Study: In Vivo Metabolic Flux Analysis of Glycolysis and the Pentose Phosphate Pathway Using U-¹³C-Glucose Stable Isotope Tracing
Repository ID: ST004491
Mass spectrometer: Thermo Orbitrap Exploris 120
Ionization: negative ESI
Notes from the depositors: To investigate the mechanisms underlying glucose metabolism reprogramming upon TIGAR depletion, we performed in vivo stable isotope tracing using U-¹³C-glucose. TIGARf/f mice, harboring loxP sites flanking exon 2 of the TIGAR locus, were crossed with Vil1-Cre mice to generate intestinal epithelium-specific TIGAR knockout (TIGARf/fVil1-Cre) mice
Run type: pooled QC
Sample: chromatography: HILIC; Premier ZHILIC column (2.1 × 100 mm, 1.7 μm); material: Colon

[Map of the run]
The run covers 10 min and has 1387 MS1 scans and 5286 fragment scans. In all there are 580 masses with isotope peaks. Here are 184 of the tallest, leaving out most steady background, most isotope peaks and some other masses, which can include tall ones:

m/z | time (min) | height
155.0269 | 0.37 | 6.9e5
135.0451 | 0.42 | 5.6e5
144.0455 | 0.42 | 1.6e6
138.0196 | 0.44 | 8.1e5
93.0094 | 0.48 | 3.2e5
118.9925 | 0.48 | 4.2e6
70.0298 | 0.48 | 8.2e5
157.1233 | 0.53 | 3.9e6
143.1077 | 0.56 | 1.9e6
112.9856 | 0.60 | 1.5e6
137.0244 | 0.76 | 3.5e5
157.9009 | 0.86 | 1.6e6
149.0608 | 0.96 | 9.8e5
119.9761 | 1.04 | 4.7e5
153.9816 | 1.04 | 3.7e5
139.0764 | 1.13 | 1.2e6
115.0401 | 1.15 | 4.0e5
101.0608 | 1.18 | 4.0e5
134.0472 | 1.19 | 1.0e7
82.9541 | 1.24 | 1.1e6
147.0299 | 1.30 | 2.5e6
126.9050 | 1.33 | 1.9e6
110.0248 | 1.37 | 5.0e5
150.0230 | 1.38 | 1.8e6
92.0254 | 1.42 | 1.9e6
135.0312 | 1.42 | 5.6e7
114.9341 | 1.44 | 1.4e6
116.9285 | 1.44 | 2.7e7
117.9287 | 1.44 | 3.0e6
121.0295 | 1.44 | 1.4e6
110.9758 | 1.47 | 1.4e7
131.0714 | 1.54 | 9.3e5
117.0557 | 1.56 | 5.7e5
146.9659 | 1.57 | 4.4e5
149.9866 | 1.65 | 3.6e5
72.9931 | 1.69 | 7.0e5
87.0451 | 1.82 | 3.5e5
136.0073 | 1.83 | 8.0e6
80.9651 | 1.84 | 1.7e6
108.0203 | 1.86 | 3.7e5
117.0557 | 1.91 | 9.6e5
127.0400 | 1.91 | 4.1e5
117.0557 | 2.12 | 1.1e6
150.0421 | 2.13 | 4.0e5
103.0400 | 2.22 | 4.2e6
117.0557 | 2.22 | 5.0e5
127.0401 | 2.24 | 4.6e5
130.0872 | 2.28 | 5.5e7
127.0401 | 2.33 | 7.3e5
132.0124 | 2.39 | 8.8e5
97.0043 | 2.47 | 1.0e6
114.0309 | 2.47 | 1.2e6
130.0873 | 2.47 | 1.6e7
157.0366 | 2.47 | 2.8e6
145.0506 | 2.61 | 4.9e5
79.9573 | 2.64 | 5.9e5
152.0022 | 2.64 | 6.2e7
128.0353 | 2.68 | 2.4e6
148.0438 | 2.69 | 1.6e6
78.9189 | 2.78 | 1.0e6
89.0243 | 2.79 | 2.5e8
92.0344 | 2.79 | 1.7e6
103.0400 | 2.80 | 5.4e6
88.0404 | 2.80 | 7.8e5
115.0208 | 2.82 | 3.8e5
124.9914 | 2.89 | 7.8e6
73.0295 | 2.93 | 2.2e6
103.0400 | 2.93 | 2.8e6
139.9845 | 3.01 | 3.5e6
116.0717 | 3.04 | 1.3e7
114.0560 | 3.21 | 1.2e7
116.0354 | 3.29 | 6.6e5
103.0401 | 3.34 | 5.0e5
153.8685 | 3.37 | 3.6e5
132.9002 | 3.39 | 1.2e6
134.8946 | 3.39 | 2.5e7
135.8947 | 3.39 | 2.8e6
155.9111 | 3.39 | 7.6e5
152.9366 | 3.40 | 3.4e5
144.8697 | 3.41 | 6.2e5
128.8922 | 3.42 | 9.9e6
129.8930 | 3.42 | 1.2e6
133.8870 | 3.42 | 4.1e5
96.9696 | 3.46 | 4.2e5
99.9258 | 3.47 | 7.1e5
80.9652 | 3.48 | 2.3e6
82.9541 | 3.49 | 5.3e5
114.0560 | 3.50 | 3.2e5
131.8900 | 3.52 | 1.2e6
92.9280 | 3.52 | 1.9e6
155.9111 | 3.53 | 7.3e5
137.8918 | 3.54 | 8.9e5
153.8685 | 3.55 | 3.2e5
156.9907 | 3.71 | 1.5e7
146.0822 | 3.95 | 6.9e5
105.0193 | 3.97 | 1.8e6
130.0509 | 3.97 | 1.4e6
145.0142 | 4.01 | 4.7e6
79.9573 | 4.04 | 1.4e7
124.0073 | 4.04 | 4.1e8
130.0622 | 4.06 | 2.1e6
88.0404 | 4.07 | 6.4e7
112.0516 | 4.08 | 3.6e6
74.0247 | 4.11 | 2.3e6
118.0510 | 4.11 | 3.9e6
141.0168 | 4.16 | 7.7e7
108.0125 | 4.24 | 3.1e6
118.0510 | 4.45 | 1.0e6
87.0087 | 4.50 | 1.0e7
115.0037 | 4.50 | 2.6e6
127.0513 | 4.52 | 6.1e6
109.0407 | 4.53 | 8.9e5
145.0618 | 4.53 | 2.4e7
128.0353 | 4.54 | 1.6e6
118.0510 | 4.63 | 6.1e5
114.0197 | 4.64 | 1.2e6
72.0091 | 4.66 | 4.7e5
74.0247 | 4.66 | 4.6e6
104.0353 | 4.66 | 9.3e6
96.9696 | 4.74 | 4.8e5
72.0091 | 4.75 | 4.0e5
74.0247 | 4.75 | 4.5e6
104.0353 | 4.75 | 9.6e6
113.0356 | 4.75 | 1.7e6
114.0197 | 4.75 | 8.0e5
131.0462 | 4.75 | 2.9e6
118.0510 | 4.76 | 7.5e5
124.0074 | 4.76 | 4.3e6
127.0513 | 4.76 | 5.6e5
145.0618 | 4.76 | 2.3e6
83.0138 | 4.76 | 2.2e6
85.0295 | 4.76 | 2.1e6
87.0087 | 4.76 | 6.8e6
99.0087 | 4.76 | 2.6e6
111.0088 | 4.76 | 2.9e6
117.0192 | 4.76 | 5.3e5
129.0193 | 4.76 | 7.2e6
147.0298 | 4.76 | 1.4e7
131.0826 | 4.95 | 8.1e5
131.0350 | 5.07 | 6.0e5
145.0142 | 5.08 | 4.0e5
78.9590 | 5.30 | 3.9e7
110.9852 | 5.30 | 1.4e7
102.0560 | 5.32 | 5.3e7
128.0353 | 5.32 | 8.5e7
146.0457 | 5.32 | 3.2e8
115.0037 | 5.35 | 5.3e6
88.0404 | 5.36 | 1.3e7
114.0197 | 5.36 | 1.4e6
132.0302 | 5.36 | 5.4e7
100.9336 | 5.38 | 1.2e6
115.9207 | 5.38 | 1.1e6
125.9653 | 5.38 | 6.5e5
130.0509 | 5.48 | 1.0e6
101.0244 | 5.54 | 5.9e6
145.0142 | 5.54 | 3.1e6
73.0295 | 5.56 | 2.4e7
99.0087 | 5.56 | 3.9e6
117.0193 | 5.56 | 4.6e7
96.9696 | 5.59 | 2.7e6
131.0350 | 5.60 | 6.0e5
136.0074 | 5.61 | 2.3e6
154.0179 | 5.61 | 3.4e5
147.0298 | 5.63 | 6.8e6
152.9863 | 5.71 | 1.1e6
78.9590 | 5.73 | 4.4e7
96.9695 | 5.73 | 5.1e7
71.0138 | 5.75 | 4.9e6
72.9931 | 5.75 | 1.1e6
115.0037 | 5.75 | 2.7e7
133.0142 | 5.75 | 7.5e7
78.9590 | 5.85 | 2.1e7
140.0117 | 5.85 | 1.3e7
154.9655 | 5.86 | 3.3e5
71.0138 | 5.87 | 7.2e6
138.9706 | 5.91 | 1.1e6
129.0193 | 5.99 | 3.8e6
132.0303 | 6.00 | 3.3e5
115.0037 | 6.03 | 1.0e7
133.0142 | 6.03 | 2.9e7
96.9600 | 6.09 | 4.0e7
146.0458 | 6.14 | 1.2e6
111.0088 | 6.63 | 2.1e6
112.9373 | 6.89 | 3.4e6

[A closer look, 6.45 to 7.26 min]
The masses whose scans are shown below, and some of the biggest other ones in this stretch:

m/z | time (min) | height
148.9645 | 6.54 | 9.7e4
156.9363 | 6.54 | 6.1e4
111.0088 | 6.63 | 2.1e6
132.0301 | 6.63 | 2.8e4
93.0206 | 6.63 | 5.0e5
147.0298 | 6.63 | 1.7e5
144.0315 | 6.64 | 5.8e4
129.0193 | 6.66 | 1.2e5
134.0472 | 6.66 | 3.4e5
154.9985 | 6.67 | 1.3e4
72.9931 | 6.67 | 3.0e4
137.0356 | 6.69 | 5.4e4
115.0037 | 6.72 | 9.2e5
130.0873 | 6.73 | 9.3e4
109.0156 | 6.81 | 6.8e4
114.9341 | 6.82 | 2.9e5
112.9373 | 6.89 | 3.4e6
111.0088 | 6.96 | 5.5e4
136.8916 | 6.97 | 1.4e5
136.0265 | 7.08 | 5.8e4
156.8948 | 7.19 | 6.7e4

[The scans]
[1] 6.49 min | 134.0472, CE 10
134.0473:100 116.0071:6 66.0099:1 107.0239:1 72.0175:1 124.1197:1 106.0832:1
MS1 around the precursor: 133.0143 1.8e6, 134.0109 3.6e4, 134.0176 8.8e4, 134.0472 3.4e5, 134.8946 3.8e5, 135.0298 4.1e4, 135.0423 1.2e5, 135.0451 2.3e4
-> The ion is C5H4N5-.

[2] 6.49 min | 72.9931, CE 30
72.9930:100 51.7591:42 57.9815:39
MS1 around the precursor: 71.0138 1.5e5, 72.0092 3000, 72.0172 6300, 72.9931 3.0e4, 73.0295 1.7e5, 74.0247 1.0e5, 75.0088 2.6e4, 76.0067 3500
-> The ion is C2HO3-. This ion alone may not settle the call. The spectrum may be mixed.

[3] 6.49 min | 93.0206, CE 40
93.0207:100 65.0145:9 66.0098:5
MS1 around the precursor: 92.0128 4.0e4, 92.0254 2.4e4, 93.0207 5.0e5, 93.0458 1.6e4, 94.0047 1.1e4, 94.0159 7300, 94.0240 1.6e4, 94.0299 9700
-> Likely formula C3H2N4 ([M-H]-, ion C3HN4-).

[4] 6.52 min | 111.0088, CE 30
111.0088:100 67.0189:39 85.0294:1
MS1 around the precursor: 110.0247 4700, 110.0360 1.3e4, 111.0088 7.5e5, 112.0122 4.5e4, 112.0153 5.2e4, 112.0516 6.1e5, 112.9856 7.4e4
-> Likely formula C5H4O3 ([M-H]-, ion C5H3O3-).
Structure candidates for C5H4O3 [M-H]-, most likely first:
- Citraconic anhydride, CC1=CC(=O)OC1=O (0.14)
- 4-hydroxy-5-methylidenefuran-2-one, C=C1OC(=O)C=C1O (0.07)
- C=C1C=C(O)C(=O)O1 (in silico) (0.04)
- none of these (0.75)
Peak assignments:
- 111.0088: C5H3O3- (precursor)
- 67.0189: C4H3O- (CO2 lost)

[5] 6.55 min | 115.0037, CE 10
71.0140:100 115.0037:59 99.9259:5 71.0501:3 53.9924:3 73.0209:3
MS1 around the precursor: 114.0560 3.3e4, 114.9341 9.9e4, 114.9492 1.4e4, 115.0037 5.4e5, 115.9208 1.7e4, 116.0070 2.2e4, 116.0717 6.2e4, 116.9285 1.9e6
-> Likely formula C4H4O4 ([M-H]-, ion C4H3O4-).
Structure candidates for C4H4O4 [M-H]-, most likely first:
- Fumaric acid, O=C(O)C=CC(=O)O (0.16)
- 3-hydroxy-4-oxobut-2-enoic acid, O=CC(O)=CC(=O)O (0.07)
- 2-oxooxetane-3-carboxylic acid, O=C(O)C1COC1=O (0.03)
- none of these (0.74)
Peak assignments:
- 115.0037: C4H3O4- (precursor)
- 71.0140: C3H3O2- (CO2 lost)

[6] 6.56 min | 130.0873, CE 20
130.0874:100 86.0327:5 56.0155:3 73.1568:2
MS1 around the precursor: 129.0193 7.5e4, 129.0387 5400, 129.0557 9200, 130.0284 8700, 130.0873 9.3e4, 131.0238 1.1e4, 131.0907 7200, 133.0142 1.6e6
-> The ion is C6H12NO2-. This scan alone may not settle the call.

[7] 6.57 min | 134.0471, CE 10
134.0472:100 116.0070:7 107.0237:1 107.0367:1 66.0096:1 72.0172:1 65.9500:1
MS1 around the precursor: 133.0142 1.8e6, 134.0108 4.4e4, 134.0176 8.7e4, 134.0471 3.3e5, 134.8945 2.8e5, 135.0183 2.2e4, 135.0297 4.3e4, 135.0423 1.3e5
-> The ion is C5H4N5-.

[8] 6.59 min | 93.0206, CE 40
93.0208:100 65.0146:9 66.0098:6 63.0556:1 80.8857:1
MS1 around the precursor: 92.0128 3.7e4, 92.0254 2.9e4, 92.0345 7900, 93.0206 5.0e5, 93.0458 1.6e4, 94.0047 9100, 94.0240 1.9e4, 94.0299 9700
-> Likely formula C3H2N4 ([M-H]-, ion C3HN4-).

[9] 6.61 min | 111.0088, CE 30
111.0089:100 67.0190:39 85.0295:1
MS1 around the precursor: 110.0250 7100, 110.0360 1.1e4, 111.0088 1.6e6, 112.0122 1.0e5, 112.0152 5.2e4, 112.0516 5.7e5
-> Likely formula C5H4O3 ([M-H]-, ion C5H3O3-).
Structure candidates for C5H4O3 [M-H]-, most likely first:
- Citraconic anhydride, CC1=CC(=O)OC1=O (0.14)
- 4-hydroxy-5-methylidenefuran-2-one, C=C1OC(=O)C=C1O (0.07)
- C=C1C=C(O)C(=O)O1 (in silico) (0.04)
- none of these (0.75)
Peak assignments:
- 111.0089: C5H3O3- (precursor)
- 67.0190: C4H3O- (CO2 lost)

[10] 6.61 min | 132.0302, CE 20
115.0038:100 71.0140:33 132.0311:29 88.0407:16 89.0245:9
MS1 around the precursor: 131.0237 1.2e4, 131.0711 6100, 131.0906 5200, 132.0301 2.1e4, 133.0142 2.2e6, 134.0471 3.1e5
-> The ion is C4H6NO4-.
Peak assignments:
- 132.0311: C4H6NO4- (precursor)
- 115.0038: C4H3O4- (NH3 lost)
- 89.0245: C3H5O3- (HNCO lost)
- 88.0407: C3H6NO2- (CO2 lost)
- 71.0140: C3H3O2- (CH3NO2 lost)

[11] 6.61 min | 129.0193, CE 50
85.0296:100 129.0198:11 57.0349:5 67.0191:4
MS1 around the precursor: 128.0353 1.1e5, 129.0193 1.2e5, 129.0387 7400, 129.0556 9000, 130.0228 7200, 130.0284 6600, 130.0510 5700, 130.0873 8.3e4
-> The ion is C5H5O4-.
Peak assignments:
- 129.0198: C5H5O4- (precursor)
- 85.0296: C4H5O2- (CO2 lost)
- 67.0191: C4H3O- (CH2O3 lost)
- 57.0349: C3H5O- (C2O3 lost)

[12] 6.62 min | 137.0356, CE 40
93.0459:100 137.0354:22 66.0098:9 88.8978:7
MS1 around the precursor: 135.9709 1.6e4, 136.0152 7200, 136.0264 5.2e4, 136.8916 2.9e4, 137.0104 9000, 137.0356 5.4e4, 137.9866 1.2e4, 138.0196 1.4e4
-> Likely formula C6H6N2O2 ([M-H]-, ion C6H5N2O2-).
Structure candidates for C6H6N2O2 [M-H]-, most likely first:
- Urocanic acid, O=C(O)C=Cc1cnc[nH]1 (0.26)
- 6-aminonicotinic acid, Nc1ccc(C(=O)O)cn1 (0.04)
- 2-aminonicotinic acid, Nc1ncccc1C(=O)O (0.03)
- none of these (0.67)
Peak assignments:
- 137.0354: C6H5N2O2- (precursor)
- 93.0459: C5H5N2- (CO2 lost)

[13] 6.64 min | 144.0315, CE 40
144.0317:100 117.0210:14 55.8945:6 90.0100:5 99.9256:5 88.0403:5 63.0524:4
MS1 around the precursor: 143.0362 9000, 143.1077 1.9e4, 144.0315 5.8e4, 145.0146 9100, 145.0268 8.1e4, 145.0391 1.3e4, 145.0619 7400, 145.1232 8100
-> Ion formula probably C6H2N5-.

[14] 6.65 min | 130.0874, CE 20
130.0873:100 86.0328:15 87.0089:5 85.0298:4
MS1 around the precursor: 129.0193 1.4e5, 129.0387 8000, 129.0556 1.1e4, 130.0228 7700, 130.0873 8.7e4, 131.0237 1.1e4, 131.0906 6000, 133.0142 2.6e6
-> Ion formula probably C6H12NO2-.

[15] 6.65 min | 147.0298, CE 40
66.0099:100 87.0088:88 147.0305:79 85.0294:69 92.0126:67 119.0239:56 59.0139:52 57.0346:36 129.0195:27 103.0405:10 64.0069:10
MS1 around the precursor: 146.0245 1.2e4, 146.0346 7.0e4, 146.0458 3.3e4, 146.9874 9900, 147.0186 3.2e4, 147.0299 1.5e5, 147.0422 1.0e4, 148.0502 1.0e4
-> The ion is C5H7O5-.
Peak assignments:
- 147.0305: C5H7O5- (precursor)
- 129.0195: C5H5O4- (H2O lost)
- 103.0405: C4H7O3- (CO2 lost)
- 87.0088: C3H3O3- (C2H4O2 lost)
- 85.0294: C4H5O2- (CH2O3 lost)
- 59.0139: C2H3O2- (C3H4O3 lost)
- 57.0346: C3H5O- (C2H2O4 lost)

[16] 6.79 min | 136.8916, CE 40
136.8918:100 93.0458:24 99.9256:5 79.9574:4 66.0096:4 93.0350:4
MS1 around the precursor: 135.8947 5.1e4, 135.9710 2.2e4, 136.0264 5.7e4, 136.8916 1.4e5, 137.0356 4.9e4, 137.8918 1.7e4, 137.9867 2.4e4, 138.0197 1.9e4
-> No formula scored well. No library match.

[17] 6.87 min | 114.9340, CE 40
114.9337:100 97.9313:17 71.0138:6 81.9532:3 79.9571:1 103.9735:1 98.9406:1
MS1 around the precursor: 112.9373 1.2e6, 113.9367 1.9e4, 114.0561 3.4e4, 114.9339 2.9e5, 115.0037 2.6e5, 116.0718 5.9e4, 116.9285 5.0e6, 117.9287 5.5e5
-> Likely inorganic or metal-containing ion. The spectrum may be mixed.

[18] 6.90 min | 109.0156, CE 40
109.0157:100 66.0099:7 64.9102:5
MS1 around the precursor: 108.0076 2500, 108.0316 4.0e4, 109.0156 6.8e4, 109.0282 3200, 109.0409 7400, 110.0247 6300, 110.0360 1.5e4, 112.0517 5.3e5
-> Ion formula probably C3HN4O-. This scan alone may not settle the call.

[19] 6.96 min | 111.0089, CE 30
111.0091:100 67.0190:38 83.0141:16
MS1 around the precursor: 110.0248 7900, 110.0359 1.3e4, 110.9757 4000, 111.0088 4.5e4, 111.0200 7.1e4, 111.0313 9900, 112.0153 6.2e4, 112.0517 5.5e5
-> Likely formula C5H4O3 ([M-H]-, ion C5H3O3-).
Structure candidates for C5H4O3 [M-H]-, most likely first:
- 5-hydroxyfuran-2-carbaldehyde, O=Cc1ccc(O)o1 (0.08)
- 5-hydroxypyran-2-one, O=c1ccc(O)co1 (0.08)
- 4-hydroxy-5-methylidenefuran-2-one, C=C1OC(=O)C=C1O (0.06)
- 3-hydroxy-2H-pyran-2-one, O=c1occcc1O (0.06)
- none of these (0.72)
Peak assignments:
- 111.0091: C5H3O3- (precursor)
- 83.0141: C4H3O2- (CO lost)
- 67.0190: C4H3O- (CO2 lost)

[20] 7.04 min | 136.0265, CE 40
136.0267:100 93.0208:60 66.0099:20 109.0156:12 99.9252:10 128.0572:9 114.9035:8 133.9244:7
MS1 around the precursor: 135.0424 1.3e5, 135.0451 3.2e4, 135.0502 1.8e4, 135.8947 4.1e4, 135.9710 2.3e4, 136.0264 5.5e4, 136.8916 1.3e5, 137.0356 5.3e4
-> The ion is C4H2N5O-.

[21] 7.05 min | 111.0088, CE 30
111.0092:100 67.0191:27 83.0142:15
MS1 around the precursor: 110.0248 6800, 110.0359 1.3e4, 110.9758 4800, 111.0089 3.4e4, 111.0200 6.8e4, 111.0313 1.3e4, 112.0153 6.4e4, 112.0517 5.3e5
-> Likely formula C5H4O3 ([M-H]-, ion C5H3O3-).
Structure candidates for C5H4O3 [M-H]-, most likely first:
- 5-hydroxyfuran-2-carbaldehyde, O=Cc1ccc(O)o1 (0.08)
- 5-hydroxypyran-2-one, O=c1ccc(O)co1 (0.08)
- 4-hydroxy-5-methylidenefuran-2-one, C=C1OC(=O)C=C1O (0.06)
- 3-hydroxy-2H-pyran-2-one, O=c1occcc1O (0.06)
- none of these (0.72)
Peak assignments:
- 111.0092: C5H3O3- (precursor)
- 83.0142: C4H3O2- (CO lost)
- 67.0191: C4H3O- (CO2 lost)

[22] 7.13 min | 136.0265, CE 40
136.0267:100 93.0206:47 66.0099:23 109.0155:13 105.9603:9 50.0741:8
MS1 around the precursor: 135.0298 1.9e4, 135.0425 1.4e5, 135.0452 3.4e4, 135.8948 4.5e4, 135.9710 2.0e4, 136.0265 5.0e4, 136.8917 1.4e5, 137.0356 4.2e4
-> The ion is C4H2N5O-.

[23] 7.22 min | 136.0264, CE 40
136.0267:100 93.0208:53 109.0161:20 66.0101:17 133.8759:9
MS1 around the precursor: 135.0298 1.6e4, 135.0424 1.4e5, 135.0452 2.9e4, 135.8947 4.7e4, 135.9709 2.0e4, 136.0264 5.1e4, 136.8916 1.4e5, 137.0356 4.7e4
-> The ion is C4H2N5O-.

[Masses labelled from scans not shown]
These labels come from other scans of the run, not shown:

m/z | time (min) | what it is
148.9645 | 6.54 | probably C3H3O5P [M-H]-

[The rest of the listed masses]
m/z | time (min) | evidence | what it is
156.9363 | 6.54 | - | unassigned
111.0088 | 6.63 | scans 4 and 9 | probably C5H4O3 [M-H]-
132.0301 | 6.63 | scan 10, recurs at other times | C4H6NO4- (perhaps background, or a peak's tail)
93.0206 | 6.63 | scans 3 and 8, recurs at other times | probably C3H2N4 [M-H]- (perhaps background, or a peak's tail)
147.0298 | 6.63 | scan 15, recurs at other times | C5H7O5- (perhaps background, or a peak's tail)
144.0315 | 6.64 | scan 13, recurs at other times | tentatively C6H2N5- (perhaps background, or a peak's tail)
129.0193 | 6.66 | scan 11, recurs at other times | C5H5O4- (perhaps background, or a peak's tail)
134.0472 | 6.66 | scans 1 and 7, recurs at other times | probably C5H4N5- (perhaps background, or a peak's tail)
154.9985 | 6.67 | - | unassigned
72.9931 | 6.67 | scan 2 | probably C2HO3- (the spectrum may be mixed)
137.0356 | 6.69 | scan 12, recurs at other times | probably C6H6N2O2 [M-H]- (perhaps background, or a peak's tail)
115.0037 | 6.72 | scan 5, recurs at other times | probably C4H4O4 [M-H]- (perhaps background, or a peak's tail)
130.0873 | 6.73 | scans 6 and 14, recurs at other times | probably C6H12NO2- (perhaps background, or a peak's tail)
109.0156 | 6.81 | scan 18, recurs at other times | tentatively C3HN4O- (perhaps background, or a peak's tail)
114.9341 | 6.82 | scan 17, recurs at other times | probably an inorganic or metal-containing ion (perhaps background, or a peak's tail)
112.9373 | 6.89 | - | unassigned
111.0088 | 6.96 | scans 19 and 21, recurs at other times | probably C5H4O3 [M-H]- (perhaps background, or a peak's tail)
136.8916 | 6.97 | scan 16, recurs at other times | unassigned (perhaps background, or a peak's tail)
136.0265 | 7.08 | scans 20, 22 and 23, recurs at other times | C4H2N5O- (perhaps background, or a peak's tail)
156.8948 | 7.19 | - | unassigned